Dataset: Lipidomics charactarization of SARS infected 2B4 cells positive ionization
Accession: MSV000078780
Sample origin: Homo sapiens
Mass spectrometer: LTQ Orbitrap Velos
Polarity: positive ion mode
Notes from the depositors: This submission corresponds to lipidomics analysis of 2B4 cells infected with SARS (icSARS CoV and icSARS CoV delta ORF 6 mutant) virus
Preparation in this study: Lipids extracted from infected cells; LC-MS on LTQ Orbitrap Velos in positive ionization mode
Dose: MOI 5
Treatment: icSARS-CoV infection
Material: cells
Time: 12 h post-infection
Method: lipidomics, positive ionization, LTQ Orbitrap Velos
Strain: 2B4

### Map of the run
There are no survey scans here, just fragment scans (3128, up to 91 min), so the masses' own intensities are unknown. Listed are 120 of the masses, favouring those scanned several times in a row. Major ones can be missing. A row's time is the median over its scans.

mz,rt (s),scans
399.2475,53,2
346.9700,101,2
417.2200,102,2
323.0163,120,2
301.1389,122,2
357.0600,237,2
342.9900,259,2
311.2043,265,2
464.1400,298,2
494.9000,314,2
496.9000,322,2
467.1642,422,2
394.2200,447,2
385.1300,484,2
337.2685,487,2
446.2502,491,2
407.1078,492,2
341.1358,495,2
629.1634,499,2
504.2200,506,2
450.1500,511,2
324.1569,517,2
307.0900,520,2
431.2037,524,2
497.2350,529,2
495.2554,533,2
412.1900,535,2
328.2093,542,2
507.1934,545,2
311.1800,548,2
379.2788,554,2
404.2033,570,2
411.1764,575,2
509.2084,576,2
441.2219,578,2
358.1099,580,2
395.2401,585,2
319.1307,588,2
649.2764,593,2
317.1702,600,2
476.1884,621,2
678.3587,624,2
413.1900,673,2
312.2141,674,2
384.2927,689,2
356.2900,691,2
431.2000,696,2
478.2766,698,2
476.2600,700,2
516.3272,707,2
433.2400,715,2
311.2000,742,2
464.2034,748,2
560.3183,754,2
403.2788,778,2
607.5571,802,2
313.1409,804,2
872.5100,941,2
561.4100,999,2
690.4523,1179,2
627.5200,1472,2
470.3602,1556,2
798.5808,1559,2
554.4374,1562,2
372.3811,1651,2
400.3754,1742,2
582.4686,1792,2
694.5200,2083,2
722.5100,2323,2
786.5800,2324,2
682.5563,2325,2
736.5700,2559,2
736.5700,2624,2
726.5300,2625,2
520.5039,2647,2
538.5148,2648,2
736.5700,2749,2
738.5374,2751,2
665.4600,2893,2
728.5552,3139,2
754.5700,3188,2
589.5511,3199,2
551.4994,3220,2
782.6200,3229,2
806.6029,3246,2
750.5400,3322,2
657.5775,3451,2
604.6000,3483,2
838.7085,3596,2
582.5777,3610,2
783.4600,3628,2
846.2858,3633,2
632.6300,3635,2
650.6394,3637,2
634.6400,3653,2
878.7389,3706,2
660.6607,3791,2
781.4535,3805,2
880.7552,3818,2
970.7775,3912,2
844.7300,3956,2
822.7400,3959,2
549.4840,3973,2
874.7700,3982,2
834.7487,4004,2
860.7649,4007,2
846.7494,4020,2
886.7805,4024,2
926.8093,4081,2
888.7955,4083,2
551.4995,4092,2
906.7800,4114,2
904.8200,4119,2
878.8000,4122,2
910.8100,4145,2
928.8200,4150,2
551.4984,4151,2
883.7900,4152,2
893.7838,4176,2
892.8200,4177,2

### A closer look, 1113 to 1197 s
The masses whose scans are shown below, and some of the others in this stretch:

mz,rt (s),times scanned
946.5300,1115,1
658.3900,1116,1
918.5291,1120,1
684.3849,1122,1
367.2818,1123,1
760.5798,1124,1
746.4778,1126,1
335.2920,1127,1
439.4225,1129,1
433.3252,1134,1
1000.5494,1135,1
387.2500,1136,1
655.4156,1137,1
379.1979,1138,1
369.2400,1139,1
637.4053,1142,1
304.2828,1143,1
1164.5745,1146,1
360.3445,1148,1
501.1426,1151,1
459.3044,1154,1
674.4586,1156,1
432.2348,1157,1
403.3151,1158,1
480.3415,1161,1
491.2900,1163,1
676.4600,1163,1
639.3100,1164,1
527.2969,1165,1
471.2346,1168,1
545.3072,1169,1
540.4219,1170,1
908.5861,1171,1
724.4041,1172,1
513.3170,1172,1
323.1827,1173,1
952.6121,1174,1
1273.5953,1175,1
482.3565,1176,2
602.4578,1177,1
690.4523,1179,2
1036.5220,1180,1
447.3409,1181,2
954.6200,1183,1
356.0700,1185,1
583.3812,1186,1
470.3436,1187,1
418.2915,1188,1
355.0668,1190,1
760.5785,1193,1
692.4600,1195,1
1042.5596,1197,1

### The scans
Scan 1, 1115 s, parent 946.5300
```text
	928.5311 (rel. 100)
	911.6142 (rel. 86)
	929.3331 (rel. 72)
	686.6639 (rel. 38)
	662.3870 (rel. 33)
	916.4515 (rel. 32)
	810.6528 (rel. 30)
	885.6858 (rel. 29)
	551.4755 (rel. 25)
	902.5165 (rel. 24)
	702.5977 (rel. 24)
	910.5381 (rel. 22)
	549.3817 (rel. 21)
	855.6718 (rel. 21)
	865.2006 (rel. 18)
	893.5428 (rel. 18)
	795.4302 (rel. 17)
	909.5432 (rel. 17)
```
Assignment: Best ion formula, uncertain: C47H80NO18+.

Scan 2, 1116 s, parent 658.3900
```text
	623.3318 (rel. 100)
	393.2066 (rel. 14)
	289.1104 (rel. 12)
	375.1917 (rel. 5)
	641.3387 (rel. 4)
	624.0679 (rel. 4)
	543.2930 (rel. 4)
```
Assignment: Composition C37H56NO9+; not identified further. This scan alone may not settle the call. Some main peaks are unassigned, so the spectrum may be mixed.

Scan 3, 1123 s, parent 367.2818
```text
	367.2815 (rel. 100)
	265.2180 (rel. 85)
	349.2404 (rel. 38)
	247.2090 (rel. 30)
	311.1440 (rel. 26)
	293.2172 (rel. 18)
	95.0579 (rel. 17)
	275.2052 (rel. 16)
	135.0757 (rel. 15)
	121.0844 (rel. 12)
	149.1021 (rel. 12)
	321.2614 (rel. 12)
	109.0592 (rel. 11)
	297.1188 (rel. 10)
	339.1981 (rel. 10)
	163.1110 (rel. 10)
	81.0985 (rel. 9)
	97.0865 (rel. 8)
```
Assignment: Best ion formula, uncertain: C22H39O4+. This scan alone may not settle the call.

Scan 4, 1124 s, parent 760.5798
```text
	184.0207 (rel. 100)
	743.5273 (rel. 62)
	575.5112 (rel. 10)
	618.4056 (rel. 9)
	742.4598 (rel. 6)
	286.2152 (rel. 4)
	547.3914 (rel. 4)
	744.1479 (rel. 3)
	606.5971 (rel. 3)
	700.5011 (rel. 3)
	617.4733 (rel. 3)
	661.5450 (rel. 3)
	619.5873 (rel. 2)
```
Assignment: Best ion formula, uncertain: C42H83NO8P+.

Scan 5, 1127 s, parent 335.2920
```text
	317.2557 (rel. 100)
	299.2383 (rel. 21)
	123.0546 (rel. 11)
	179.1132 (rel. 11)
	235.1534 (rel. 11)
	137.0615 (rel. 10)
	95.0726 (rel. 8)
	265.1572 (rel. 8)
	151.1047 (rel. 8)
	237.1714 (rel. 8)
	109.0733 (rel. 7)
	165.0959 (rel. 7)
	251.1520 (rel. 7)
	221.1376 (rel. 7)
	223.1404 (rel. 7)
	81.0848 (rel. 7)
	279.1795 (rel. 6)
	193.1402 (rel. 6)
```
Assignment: Composition C22H39O2+; not identified further. This scan alone may not settle the call. Some main peaks are unassigned, so the spectrum may be mixed.

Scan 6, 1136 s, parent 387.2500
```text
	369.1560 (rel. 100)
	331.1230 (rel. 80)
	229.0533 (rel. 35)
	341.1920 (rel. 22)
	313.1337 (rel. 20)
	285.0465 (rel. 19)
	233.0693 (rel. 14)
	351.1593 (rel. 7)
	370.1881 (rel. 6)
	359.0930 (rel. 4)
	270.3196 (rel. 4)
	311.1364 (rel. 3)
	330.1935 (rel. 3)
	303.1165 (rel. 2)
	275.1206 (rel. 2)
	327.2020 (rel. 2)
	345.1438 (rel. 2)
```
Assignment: Best ion formula, uncertain: C24H35O4+. This scan alone may not settle the call. Some main peaks are unassigned, so the spectrum may be mixed.

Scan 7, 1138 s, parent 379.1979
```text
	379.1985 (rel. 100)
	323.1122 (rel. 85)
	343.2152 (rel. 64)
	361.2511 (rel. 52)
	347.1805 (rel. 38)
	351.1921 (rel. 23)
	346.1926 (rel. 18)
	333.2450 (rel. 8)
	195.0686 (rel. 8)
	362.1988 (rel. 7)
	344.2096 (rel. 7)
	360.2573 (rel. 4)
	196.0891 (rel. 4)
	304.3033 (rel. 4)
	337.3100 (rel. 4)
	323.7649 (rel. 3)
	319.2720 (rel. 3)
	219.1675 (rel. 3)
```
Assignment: Best ion formula, uncertain: C20H33ClNaO3+. Another ion of the same compound would help confirm this. Some main peaks are unassigned, so the spectrum may be mixed.

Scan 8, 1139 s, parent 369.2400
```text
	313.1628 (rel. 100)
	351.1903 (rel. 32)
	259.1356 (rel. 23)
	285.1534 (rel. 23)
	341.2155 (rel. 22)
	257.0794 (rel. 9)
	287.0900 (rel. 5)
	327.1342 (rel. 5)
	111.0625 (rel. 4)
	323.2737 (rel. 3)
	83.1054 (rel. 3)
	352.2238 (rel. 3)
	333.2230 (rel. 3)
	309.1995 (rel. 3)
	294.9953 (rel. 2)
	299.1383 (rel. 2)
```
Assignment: Composition C24H33O3+; not identified further. This scan alone may not settle the call. Some main peaks are unassigned, so the spectrum may be mixed.

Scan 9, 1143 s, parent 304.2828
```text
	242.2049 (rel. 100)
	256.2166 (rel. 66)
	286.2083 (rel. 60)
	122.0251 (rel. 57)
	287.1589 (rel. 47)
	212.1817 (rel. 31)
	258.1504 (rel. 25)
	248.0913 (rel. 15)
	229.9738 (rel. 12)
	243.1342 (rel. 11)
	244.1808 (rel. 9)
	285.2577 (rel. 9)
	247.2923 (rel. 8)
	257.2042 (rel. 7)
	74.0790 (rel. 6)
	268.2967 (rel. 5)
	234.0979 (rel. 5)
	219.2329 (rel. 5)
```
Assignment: Best ion formula, uncertain: C17H38NO3+. This scan alone may not settle the call. Some main peaks are unassigned, so the spectrum may be mixed.

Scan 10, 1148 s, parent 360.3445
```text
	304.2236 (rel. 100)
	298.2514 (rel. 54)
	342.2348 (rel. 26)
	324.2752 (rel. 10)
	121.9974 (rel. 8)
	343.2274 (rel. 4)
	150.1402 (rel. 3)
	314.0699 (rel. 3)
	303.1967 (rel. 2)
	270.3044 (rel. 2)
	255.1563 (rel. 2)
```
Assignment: Best ion formula, uncertain: C21H46NO3+. This scan alone may not settle the call.

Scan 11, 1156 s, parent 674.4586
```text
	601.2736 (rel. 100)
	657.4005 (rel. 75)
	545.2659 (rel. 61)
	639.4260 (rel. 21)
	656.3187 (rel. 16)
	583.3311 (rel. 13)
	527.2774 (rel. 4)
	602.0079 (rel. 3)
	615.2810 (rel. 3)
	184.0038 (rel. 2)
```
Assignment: Best ion formula, uncertain: C39H64NO8+. This scan alone may not settle the call. Some main peaks are unassigned, so the spectrum may be mixed.

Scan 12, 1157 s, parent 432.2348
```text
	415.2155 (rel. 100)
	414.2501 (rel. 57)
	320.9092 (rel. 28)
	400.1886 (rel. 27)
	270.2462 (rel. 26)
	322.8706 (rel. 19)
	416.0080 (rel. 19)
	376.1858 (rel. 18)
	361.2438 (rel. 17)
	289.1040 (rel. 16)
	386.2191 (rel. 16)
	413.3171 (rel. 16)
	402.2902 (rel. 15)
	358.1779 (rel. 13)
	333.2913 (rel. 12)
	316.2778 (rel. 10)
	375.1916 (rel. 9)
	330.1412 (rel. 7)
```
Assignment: Best ion formula, uncertain: C24H34NO6+. This scan alone may not settle the call.

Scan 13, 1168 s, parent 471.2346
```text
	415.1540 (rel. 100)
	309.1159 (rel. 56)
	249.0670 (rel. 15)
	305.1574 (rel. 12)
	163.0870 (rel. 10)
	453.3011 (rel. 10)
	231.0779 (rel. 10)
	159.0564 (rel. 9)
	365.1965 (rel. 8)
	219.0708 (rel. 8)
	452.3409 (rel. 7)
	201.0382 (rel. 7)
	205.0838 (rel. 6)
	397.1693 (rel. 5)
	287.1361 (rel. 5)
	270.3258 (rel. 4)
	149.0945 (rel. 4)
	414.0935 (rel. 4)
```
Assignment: Composition C27H35O7+; not identified further. This scan alone may not settle the call. Some main peaks are unassigned, so the spectrum may be mixed.

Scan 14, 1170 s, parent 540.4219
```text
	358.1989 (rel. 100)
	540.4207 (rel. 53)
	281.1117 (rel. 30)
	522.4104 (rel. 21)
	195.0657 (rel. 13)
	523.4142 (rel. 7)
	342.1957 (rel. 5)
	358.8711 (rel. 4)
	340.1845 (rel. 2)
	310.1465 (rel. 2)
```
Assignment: Best ion formula, uncertain: C31H58NO6+. This scan alone may not settle the call. Some main peaks are unassigned, so the spectrum may be mixed.

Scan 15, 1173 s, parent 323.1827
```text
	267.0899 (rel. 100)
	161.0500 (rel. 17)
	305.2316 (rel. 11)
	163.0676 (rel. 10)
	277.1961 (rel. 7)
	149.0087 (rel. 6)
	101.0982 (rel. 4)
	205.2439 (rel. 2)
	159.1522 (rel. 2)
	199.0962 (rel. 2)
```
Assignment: Best ion formula, uncertain: C18H27O5+. This scan alone may not settle the call. Some main peaks are unassigned, so the spectrum may be mixed.

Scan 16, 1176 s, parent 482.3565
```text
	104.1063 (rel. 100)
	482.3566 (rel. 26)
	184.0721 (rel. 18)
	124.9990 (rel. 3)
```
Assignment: Probably LPC O-16:0, C24H52NO6P, as [M+H]+. Estimated probability 0.84.
Fragment ions:
- 104.1063 C5H14NO+
- 184.0721 C5H15NO4P+
- 482.3566 C24H53NO6P+ precursor

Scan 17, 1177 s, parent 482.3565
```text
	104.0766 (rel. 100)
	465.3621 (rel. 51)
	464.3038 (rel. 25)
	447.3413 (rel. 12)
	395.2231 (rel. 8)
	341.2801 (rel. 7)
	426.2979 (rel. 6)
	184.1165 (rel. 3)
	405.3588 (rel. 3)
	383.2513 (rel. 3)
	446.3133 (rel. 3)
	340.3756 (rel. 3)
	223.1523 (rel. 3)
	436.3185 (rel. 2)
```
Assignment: Composition C24H53NO6P+; not identified further. This scan alone may not settle the call. Some main peaks are unassigned, so the spectrum may be mixed.

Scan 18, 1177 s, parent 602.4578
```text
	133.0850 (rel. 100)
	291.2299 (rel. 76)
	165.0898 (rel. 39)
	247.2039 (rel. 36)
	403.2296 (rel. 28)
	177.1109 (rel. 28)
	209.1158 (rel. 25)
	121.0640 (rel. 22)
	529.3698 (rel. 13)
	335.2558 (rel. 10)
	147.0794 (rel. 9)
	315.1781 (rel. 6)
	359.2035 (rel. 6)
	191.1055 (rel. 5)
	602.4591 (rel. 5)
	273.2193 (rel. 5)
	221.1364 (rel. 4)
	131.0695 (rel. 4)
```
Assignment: Likely formula C33H60O8 ([M+NH4]+, ion C33H64NO8+). Estimated probability 0.94.
Fragment ions:
- 121.0640 C8H9O+
- 147.0794 C10H11O+
- 165.0898 C10H13O2+
- 191.1055 C12H15O2+
- 209.1158 C12H17O3+
- 247.2039 C17H27O+
- 273.2193 C19H29O+
- 291.2299 C19H31O2+
- 315.1781 C16H27O6+
- 359.2035 C18H31O7+
- 403.2296 C20H35O8+
- 529.3698 C29H53O8+
- 602.4591 C33H64NO8+ precursor

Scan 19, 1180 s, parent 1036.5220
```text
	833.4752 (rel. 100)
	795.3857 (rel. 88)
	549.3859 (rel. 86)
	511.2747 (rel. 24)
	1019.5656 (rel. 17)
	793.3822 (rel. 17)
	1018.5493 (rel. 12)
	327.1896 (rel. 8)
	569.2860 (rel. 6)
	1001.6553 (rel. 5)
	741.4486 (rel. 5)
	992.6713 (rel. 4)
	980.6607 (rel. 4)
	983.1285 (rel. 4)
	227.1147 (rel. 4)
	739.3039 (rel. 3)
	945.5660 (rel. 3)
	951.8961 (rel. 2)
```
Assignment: Best ion formula, uncertain: C49H82NO22+. This scan alone may not settle the call.

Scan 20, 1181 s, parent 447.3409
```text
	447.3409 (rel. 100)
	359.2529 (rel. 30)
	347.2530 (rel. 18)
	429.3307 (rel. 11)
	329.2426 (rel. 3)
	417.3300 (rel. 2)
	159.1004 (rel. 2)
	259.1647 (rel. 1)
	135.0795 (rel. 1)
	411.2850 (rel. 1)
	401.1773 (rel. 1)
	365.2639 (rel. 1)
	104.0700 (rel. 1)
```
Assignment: Best ion formula, uncertain: C26H48NaO4+. This scan alone may not settle the call. Estimated probability 0.71.
Fragment ions:
- 159.1004 C8H15O3+
- 329.2426 C20H34NaO2+
- 347.2530 C20H36NaO3+
- 359.2529 C21H36NaO3+
- 417.3300 C25H46NaO3+
- 429.3307 C26H46NaO3+
- 447.3409 C26H48NaO4+ precursor

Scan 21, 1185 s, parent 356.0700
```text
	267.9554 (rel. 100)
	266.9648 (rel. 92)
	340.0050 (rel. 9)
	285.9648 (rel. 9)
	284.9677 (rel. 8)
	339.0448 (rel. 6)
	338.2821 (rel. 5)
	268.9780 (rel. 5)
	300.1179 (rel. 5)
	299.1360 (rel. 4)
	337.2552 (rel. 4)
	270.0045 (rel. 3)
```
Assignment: Likely inorganic or metal-containing ion. This scan alone may not settle the call. Estimated probability 0.78.

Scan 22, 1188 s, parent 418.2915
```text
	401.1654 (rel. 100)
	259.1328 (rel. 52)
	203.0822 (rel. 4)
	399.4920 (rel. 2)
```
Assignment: Best ion formula, uncertain: C25H40NO4+. This scan alone may not settle the call. Some main peaks are unassigned, so the spectrum may be mixed.

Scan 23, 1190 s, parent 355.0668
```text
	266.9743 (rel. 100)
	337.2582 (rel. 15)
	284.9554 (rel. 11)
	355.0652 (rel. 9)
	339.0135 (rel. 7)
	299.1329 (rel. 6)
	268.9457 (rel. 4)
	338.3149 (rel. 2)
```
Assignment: Likely inorganic or metal-containing ion. This scan alone may not settle the call. Estimated probability 0.78.

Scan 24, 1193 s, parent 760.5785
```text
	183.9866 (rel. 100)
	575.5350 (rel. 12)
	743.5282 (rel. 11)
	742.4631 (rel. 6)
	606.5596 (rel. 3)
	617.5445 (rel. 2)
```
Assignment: Best ion formula, uncertain: C42H83NO8P+.

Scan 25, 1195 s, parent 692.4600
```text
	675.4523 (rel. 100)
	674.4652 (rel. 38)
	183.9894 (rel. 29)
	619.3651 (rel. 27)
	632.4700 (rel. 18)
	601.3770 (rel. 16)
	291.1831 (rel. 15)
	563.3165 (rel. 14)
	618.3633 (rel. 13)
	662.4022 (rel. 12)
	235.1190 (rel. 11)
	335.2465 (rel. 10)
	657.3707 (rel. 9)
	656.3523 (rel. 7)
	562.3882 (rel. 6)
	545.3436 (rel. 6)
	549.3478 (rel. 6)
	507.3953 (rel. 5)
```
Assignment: Best ion formula, uncertain: C41H62N3O6+. This scan alone may not settle the call.

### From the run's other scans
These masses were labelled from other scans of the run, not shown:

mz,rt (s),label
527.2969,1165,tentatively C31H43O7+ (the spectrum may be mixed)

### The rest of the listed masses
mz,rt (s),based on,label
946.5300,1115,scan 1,tentatively C47H80NO18+
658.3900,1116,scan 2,probably C37H56NO9+ (the spectrum may be mixed)
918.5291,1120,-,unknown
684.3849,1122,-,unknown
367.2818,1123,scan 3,tentatively C22H39O4+
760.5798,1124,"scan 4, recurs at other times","tentatively C42H83NO8P+ (perhaps background, or a peak's tail)"
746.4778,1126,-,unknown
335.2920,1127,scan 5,probably C22H39O2+ (the spectrum may be mixed)
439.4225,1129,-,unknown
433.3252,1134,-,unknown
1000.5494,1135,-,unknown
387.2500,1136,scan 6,tentatively C24H35O4+ (the spectrum may be mixed)
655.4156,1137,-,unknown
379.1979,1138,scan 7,tentatively C20H33ClNaO3+ (the spectrum may be mixed)
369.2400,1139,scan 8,probably C24H33O3+ (the spectrum may be mixed)
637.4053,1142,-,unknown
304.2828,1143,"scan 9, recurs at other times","tentatively C17H38NO3+ (the spectrum may be mixed) (perhaps background, or a peak's tail)"
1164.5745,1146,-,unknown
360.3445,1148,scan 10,tentatively C21H46NO3+
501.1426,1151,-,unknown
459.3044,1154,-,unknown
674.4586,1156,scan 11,tentatively C39H64NO8+ (the spectrum may be mixed)
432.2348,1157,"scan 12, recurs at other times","tentatively C24H34NO6+ (perhaps background, or a peak's tail)"
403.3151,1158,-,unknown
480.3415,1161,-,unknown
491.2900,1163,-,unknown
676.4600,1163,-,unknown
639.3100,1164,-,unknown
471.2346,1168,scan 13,probably C27H35O7+ (the spectrum may be mixed)
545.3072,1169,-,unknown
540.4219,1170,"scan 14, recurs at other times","tentatively C31H58NO6+ (the spectrum may be mixed) (perhaps background, or a peak's tail)"
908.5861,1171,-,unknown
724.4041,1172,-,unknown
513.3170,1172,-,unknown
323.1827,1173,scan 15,tentatively C18H27O5+ (the spectrum may be mixed)
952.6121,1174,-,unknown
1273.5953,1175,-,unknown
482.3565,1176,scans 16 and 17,"likely LPC O-16:0, C24H52NO6P [M+H]+"
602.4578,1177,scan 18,probably C33H60O8 [M+NH4]+
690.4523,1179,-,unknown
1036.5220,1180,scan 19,tentatively C49H82NO22+
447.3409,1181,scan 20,tentatively C26H48NaO4+
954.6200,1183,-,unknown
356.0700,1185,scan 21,probably an inorganic or metal-containing ion
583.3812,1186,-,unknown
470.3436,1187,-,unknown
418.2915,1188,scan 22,tentatively C25H40NO4+ (the spectrum may be mixed)
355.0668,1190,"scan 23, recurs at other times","probably an inorganic or metal-containing ion (perhaps background, or a peak's tail)"
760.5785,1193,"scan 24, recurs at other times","tentatively C42H83NO8P+ (perhaps background, or a peak's tail)"
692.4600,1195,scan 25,tentatively C41H62N3O6+
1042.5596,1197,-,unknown